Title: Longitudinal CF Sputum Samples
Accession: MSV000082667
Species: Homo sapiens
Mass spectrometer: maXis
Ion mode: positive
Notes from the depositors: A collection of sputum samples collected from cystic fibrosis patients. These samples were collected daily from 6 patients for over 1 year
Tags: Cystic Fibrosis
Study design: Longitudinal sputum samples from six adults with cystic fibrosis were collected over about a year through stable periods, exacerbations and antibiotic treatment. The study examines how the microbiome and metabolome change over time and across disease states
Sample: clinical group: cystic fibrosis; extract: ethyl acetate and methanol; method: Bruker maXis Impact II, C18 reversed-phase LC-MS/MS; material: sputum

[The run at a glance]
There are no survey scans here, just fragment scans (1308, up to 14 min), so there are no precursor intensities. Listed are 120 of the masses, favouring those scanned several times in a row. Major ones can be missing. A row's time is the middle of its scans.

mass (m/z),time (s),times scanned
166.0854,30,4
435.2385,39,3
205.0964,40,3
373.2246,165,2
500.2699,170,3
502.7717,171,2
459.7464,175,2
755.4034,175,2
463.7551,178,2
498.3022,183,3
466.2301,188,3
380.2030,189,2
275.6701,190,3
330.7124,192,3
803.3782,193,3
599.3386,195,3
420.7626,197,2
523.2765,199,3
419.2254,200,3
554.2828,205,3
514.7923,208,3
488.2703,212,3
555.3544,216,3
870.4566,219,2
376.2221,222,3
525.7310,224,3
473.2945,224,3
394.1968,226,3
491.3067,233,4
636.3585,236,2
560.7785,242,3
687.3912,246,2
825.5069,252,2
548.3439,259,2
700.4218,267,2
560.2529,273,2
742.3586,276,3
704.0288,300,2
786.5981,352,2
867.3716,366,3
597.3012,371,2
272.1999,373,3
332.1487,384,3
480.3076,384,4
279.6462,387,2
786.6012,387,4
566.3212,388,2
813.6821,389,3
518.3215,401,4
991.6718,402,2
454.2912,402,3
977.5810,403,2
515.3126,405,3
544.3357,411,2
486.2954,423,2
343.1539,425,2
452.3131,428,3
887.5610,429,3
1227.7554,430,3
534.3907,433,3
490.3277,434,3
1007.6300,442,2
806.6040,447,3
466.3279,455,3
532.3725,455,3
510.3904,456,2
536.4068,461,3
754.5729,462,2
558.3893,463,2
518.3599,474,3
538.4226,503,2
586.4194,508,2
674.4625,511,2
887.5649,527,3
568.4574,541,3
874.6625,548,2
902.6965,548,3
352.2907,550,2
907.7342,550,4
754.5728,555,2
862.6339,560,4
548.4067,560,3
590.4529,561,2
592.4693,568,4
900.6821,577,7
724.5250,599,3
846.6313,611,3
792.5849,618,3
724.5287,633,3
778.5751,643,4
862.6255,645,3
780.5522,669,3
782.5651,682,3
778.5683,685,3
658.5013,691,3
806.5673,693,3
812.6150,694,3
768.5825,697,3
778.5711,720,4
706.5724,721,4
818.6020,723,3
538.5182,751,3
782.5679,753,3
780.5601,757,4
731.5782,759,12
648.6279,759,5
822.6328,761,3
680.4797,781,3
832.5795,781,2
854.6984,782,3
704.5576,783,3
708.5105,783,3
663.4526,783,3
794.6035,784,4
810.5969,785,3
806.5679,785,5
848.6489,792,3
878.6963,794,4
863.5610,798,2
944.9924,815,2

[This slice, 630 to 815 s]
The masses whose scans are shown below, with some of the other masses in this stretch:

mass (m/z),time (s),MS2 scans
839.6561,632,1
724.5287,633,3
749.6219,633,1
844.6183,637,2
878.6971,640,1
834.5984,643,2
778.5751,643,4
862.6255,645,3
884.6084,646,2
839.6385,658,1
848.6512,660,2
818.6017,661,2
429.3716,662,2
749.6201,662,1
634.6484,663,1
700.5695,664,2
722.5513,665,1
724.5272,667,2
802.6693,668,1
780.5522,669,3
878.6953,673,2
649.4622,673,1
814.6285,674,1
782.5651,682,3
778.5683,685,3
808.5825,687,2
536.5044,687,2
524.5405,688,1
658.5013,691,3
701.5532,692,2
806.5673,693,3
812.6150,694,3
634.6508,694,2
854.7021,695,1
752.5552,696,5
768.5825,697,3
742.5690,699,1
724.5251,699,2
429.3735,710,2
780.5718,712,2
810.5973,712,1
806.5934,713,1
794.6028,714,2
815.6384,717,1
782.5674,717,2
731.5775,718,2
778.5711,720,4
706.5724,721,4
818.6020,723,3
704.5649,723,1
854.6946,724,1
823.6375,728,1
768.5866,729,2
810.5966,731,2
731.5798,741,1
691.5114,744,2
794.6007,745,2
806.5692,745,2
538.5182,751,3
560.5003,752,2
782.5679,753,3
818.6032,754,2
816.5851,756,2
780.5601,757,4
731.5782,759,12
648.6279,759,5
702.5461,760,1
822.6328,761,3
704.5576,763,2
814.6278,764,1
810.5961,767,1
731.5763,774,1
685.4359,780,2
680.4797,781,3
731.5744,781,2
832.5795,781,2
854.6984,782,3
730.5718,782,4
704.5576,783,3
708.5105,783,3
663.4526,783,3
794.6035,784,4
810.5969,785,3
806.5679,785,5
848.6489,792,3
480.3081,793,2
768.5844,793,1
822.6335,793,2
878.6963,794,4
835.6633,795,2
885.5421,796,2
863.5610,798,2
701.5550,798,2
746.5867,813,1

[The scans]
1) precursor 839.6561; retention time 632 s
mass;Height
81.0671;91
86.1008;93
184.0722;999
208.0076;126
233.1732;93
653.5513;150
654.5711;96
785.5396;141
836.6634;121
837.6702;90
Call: Ion formula probably C48H92N2O7P+. Another ion of the same compound would help confirm this. (p = 0.52).
Annotated peaks: 233.1732 C12H25O4+

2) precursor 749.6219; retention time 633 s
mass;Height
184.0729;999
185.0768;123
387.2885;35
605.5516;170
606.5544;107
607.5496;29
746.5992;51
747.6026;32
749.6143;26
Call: Probably PC O-34:0, C42H86NO7P, as [M+H]+. What was isolated is the M+1 isotope of that ion. (p = 0.74)

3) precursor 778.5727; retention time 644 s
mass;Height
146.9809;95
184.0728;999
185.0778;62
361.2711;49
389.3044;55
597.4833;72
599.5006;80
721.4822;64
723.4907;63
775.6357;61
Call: Likely formula C45H80NO7P ([M+H]+, ion C45H81NO7P+). (p = 0.74).
Annotated peaks: 361.2711 C23H37O3+; 389.3044 C25H41O3+; 599.5006 C39H67O4+

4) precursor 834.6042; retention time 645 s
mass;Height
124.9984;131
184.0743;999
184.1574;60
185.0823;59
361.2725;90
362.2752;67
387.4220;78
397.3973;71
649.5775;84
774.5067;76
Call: Likely formula C48H84NO8P ([M+H]+, ion C48H85NO8P+). (p = 0.75). Likely class: Glycerophospholipids. A better scan would help confirm this.
Annotated peaks: 124.9984 C2H6O4P+; 361.2725 C23H37O3+

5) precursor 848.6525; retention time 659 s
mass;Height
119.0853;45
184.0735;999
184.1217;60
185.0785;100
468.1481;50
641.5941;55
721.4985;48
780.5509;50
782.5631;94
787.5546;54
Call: Likely formula C50H90NO7P ([M+H]+, ion C50H91NO7P+). (p = 0.73).
Annotated peaks: 119.0853 C9H11+; 641.5941 C40H82O3P+

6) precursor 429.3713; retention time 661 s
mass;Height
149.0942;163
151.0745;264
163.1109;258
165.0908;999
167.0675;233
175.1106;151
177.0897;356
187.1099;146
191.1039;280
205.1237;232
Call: Composition C29H49O2+; not identified further. A better scan would help confirm this. (p = 0.94).
Annotated peaks: 151.0745 C9H11O2+; 163.1109 C11H15O+; 165.0908 C10H13O2+; 175.1106 C12H15O+; 177.0897 C11H13O2+; 187.1099 C13H15O+

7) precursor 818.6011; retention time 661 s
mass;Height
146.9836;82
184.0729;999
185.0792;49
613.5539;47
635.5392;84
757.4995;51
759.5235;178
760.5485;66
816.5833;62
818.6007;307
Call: Probably PC O-40:7, C48H84NO7P, as [M+H]+. (p = 0.75).
Annotated peaks: 146.9836 C4H4O4P+; 613.5539 C41H73O3+; 759.5235 C45H76O7P+ (loss of C3H9N); 818.6007 precursor

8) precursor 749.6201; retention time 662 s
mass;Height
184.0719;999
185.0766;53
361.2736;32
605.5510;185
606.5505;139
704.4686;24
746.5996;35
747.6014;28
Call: Ion formula probably C42H87NO7P+. What was isolated is the M+1 isotope of that ion. (p = 0.50)

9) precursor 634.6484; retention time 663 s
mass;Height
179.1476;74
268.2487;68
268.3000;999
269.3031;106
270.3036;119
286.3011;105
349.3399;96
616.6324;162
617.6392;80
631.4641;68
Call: Likely formula C42H83NO2 ([M+H]+, ion C42H84NO2+). A better scan would help confirm this. (p = 0.72).
Annotated peaks: 268.3000 C18H38N+; 616.6324 C42H82NO+ (loss of H2O)

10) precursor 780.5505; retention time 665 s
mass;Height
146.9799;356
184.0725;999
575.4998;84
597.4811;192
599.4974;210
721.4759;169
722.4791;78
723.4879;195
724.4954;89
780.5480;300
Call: Ion formula probably C42H80NNaO8P+. (p = 0.62). Likely class: Glycerophospholipids.
Annotated peaks: 146.9799 C2H5NaO4P+; 721.4759 C39H71NaO8P+ (loss of C3H9N); 723.4879 C39H73NaO8P+ (loss of C3H7N); 780.5480 precursor

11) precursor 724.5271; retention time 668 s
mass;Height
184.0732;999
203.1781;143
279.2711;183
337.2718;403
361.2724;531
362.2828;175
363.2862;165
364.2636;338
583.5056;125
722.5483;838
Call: Composition C41H75NO7P+; not identified further. (p = 0.95). Likely class: Glycerophospholipids. A better scan would help confirm this.
Annotated peaks: 203.1781 C15H23+; 337.2718 C21H37O3+; 361.2724 C23H37O3+; 362.2828 C26H36N+; 363.2862 C23H39O3+; 364.2636 C25H34NO+; 583.5056 C39H67O3+

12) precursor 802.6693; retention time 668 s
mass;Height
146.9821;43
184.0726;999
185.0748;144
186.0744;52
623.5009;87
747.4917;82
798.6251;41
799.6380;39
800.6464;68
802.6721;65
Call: Ion formula probably C46H93NO7P+. A better scan would help confirm this. (p = 0.59).
Annotated peaks: 623.5009 C34H72O7P+; 802.6721 precursor

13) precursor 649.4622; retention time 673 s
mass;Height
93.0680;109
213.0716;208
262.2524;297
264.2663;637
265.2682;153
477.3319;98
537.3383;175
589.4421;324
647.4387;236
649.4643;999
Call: Ion formula probably C38H65O8+. A better scan would help confirm this.

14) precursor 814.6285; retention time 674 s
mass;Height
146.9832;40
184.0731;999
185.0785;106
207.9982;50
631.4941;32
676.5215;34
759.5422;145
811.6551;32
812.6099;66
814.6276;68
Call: Likely formula C46H88NO8P ([M+H]+, ion C46H89NO8P+). (p = 0.97). Likely class: Glycerophospholipids.
Annotated peaks: 207.9982 C5H7NO6P+; 814.6276 precursor

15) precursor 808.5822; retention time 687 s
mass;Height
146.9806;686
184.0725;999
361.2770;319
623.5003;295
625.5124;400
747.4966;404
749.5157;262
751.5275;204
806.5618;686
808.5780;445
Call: Ion formula probably C46H83NO8P+. A better scan would help confirm this.

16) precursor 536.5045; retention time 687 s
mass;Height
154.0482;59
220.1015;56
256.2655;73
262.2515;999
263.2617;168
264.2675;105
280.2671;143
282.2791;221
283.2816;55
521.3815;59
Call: Tentatively the lipid Cer 34:2;O2 (C34H65NO3, [M+H]+). A better scan would help confirm this. (p = 0.67).
Annotated peaks: 262.2515 C18H32N+; 264.2675 C18H34N+; 282.2791 C18H36NO+

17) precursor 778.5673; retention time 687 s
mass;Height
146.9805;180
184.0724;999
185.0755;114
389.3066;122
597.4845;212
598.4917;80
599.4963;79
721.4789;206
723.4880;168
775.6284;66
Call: Ion formula probably C45H81NO7P+.
Annotated peaks: 389.3066 C28H39N+•; 599.4963 C39H67O4+

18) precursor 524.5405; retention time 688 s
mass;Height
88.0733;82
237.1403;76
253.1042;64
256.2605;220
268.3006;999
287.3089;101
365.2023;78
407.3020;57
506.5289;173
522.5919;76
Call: Composition C34H70NO2+; not identified further. A better scan would help confirm this.

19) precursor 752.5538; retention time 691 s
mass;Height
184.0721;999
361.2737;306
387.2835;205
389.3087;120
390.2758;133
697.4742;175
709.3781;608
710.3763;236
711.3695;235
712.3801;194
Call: Composition C43H79NO7P+; not identified further.

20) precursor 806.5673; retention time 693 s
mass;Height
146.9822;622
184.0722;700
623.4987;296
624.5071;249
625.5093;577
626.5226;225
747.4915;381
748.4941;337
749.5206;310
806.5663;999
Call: Probably PC 38:6, C46H80NO8P, as [M+H]+. (p = 0.75).
Annotated peaks: 747.4915 C43H72O8P+ (loss of C3H9N); 806.5663 precursor

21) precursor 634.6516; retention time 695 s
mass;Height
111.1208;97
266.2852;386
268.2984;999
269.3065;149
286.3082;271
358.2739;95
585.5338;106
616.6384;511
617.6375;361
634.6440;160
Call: Likely formula C42H83NO2 ([M+H]+, ion C42H84NO2+). A better scan would help confirm this. (p = 0.71).
Annotated peaks: 268.2984 C18H38N+; 286.3082 C18H40NO+; 616.6384 C42H82NO+ (loss of H2O)

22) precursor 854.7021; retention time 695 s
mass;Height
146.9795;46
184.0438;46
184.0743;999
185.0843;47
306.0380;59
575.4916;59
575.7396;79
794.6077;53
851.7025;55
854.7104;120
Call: Likely formula C50H96NO7P ([M+H]+, ion C50H97NO7P+). A better scan would help confirm this. (p = 0.75)

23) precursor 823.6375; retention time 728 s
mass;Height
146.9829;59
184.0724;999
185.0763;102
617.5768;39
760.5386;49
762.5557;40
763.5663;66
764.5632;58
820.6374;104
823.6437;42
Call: Probably PC O-40:5, C48H88NO7P, as [M+H]+. What was isolated is the M+1 isotope of that ion. (p = 0.79)

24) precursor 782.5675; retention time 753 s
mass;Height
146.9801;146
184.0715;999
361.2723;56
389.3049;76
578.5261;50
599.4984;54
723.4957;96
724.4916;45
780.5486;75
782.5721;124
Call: Composition C42H82NNaO8P+; not identified further. (p = 0.97). Likely class: Glycerophospholipids.
Annotated peaks: 146.9801 C2H5NaO4P+; 361.2723 C23H37O3+; 782.5721 precursor

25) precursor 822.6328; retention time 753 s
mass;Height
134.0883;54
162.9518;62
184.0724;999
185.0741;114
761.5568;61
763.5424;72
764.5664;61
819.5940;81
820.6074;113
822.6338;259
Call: Lipid: PC O-40:5 (C48H88NO7P, [M+H]+). Only the total of carbons and double bonds is known.

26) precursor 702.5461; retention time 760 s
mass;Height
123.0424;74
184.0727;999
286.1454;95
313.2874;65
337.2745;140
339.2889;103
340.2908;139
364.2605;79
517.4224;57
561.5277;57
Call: Composition C39H77NO7P+; not identified further. (p = 0.96). Likely class: Glycerophospholipids.
Annotated peaks: 123.0424 C7H7O2+; 313.2874 C23H37+; 337.2745 C24H35N+•; 339.2889 C21H39O3+

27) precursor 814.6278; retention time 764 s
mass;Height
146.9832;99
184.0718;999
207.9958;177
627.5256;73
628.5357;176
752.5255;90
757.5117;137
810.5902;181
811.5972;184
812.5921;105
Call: Likely formula C46H88NO8P ([M+H]+, ion C46H89NO8P+). A better scan would help confirm this. (p = 0.90).
Annotated peaks: 146.9832 C4H4O4P+; 628.5357 C37H75NO4P+

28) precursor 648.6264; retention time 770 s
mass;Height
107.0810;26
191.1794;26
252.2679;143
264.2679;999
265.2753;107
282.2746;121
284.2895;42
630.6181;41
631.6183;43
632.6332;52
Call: Likely formula C42H81NO3 ([M+H]+, ion C42H82NO3+). (p = 0.98). Likely class: Sphingolipids.
Annotated peaks: 252.2679 C17H34N+; 264.2679 C18H34N+; 630.6181 C42H80NO2+ (loss of H2O)

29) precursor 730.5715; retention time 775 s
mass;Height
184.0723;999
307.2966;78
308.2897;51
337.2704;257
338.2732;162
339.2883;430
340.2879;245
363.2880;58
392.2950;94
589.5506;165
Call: Composition C41H81NO7P+; not identified further. (p = 1.00). Likely class: Glycerophospholipids.
Annotated peaks: 307.2966 C21H39O+; 337.2704 C21H37O3+; 339.2883 C21H39O3+; 363.2880 C23H39O3+; 392.2950 C27H38NO+; 589.5506 C39H73O3+

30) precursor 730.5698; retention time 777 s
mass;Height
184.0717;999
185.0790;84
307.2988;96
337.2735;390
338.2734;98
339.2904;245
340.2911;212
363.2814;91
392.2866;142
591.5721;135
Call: Ion formula probably C41H81NO7P+.
Annotated peaks: 185.0790 C9H13O4+; 307.2988 C21H39O+; 337.2735 C21H37O3+; 339.2904 C24H37N+•

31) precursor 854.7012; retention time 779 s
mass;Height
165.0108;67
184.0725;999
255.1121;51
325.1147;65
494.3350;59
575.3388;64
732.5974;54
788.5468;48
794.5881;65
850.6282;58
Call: Level 3: PC O-42:3 | C50H96NO7P | [M+H]+.
Annotated peaks: 255.1121 C13H20O3P+

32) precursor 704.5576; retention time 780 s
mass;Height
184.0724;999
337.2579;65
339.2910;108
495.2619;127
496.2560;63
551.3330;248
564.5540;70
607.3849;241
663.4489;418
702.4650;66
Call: Level 3: PC O-31:1 | C39H78NO7P | [M+H]+. Only the total of carbons and double bonds is known.
Annotated peaks: 339.2910 C24H37N+•

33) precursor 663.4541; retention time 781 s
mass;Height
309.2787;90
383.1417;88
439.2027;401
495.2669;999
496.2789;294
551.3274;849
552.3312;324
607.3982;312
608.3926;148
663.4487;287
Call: Level 2: Tris(2,4-di-tert-butylphenyl)phosphate | C42H63O4P | [M+H]+ | CC(C)(C)c1ccc(OP(=O)(Oc2ccc(C(C)(C)C)cc2C(C)(C)C)Oc2ccc(C(C)(C)C)cc2C(C)(C)C)c(C(C)(C)C)c1 Stereochemistry is not determined.
Annotated peaks: 439.2027 C26H32O4P+; 551.3274 C34H48O4P+; 608.3926 C38H57O4P+•; 663.4487 precursor

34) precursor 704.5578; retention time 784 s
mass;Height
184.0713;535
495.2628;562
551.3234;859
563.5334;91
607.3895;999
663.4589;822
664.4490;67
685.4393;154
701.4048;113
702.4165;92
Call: Ion formula probably C39H79NO7P+. A better scan would help confirm this. Some main peaks are unassigned, so the spectrum may be mixed.

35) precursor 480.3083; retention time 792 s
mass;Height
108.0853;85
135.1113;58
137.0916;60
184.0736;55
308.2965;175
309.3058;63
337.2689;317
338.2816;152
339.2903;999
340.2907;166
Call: Composition C23H47NO7P+; not identified further. A better scan would help confirm this.

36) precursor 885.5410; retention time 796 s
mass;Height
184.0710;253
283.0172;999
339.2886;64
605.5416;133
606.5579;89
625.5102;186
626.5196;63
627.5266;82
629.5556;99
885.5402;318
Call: Probably PI 36:2, C45H83O13P, as [M+Na]+. (p = 0.75).
Annotated peaks: 283.0172 C6H13NaO9P+; 339.2886 C21H39O3+; 885.5402 precursor

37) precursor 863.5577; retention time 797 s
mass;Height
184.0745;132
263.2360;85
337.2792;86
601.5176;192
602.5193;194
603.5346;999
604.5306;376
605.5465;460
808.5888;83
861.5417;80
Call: Comes out with scan 36, and together they fit one molecule, C45H83O13P, as [M+Na]+ there and [M+H]+ here. The ion is then C45H84O13P+.
Annotated peaks: 263.2360 C18H31O+; 601.5176 C39H69O4+; 603.5346 C39H71O4+; 605.5465 C39H73O4+

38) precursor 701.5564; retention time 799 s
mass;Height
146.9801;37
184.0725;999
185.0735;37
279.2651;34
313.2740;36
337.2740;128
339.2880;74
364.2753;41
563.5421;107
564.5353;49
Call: Likely formula C39H77N2O6P ([M+H]+, ion C39H78N2O6P+). (p = 0.85).
Annotated peaks: 339.2880 C21H39O3+

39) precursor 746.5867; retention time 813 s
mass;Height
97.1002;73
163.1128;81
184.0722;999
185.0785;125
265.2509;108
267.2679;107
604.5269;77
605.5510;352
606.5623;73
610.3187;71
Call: Small ions: 97.1002 C7H13+. No confident formula. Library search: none.

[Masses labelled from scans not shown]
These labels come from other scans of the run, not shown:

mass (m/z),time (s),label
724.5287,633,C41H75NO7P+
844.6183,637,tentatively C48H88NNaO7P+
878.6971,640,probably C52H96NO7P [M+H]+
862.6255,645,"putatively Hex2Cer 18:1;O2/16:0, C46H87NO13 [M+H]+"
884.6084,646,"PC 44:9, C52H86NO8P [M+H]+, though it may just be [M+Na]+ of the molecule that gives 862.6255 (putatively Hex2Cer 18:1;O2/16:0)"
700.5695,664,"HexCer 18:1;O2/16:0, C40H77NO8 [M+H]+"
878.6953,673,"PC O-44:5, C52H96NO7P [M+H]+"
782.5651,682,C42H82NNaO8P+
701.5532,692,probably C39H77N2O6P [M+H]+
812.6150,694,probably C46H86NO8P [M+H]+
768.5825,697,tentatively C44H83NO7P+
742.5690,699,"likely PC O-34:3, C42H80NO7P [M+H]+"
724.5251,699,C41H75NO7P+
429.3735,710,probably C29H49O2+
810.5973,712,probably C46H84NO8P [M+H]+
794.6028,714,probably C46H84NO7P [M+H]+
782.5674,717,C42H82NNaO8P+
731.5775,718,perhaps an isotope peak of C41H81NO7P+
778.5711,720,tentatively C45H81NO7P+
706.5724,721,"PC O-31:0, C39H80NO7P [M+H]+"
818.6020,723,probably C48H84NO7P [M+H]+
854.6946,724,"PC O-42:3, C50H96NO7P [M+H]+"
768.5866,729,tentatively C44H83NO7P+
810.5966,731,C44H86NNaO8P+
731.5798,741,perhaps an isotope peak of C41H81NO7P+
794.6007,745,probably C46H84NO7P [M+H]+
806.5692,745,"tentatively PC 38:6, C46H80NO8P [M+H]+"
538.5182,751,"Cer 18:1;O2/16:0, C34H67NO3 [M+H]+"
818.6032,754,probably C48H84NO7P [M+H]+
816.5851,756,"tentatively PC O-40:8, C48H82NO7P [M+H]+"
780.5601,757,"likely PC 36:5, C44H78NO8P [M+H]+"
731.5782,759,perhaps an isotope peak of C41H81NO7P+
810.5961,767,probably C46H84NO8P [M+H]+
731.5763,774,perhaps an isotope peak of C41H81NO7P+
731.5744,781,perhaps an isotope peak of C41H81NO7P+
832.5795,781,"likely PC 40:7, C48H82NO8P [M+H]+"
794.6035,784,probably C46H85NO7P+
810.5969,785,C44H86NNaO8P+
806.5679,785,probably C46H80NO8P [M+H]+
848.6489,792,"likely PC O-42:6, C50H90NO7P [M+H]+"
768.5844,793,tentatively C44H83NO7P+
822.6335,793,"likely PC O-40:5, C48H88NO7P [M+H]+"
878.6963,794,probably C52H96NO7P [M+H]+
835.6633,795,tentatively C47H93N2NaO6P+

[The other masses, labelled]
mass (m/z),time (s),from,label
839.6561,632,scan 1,tentatively C48H92N2O7P+
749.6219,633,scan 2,perhaps an isotope peak of C42H87NO7P+
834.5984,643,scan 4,probably C48H84NO8P [M+H]+
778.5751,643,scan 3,probably C45H80NO7P [M+H]+
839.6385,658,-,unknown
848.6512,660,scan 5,probably C50H90NO7P [M+H]+
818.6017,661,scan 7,"likely PC O-40:7, C48H84NO7P [M+H]+"
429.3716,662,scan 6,probably C29H49O2+
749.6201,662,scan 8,perhaps an isotope peak of C42H87NO7P+
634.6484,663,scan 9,probably C42H83NO2 [M+H]+
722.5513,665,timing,probably [M+Na]+ of the molecule that gives 700.5695 (HexCer 18:1;O2/16:0)
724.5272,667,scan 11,probably C41H75NO7P+
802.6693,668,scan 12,tentatively C46H93NO7P+
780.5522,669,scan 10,tentatively C42H80NNaO8P+
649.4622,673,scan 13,tentatively C38H65O8+
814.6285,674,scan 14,probably C46H88NO8P [M+H]+
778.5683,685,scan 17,tentatively C45H81NO7P+
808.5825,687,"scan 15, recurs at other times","tentatively C46H83NO8P+ (perhaps background, or a peak's tail)"
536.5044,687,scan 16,"tentatively Cer 34:2;O2, C34H65NO3 [M+H]+"
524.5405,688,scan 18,probably C34H70NO2+
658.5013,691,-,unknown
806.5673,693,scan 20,"likely PC 38:6, C46H80NO8P [M+H]+"
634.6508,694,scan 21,probably C42H83NO2 [M+H]+
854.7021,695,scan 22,probably C50H96NO7P [M+H]+
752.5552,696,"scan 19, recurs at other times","probably C43H79NO7P+ (perhaps background, or a peak's tail)"
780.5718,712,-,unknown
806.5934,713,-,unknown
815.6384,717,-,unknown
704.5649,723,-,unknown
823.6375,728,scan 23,perhaps an isotope peak of C48H89NO7P+
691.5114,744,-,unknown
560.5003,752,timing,probably [M+Na]+ of the molecule that gives 538.5182 (Cer 18:1;O2/16:0)
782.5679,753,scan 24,C42H82NNaO8P+
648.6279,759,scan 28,probably C42H81NO3 [M+H]+
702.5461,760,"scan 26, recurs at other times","C39H77NO7P+ (perhaps background, or a peak's tail)"
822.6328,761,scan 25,"PC O-40:5, C48H88NO7P [M+H]+"
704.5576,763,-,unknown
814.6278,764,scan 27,probably C46H88NO8P [M+H]+
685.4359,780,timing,"probably [M+Na]+ of the molecule that gives 663.4526 (putatively Tris(2,4-di-tert-butylphenyl)phosphate), usually a lab contaminant"
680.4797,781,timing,"probably [M+NH4]+ of the molecule that gives 663.4526 (putatively Tris(2,4-di-tert-butylphenyl)phosphate), usually a lab contaminant"
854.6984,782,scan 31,"PC O-42:3, C50H96NO7P [M+H]+"
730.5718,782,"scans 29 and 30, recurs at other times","C41H81NO7P+ (perhaps background, or a peak's tail)"
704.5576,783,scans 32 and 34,"PC O-31:1, C39H78NO7P [M+H]+"
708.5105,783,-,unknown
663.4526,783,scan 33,"putatively Tris(2,4-di-tert-butylphenyl)phosphate, C42H63O4P [M+H]+, usually a lab contaminant"
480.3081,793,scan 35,probably C23H47NO7P+
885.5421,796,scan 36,"likely PI 36:2, C45H83O13P [M+Na]+"
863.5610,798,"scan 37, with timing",probably [M+H]+ of the molecule that gives 885.5421 (likely PI 36:2)
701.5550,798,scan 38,probably C39H77N2O6P [M+H]+
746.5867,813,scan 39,unknown

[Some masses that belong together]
- At 664 s, 2 masses probably come from one molecule, HexCer 18:1;O2/16:0 (C40H77NO8): 700.5695 [M+H]+ and 722.5513 [M+Na]+.
- At 751 s, 2 masses probably come from one molecule, Cer 18:1;O2/16:0 (C34H67NO3): 538.5182 [M+H]+ and 560.5003 [M+Na]+.
- At 783 s, 3 masses probably come from one molecule, putatively Tris(2,4-di-tert-butylphenyl)phosphate (C42H63O4P), usually a lab contaminant: 663.4526 [M+H]+, 685.4359 [M+Na]+ and 680.4797 [M+NH4]+.
- At 796 s, 2 masses probably come from one molecule, likely PI 36:2 (C45H83O13P): 885.5421 [M+Na]+ and 863.5610 [M+H]+.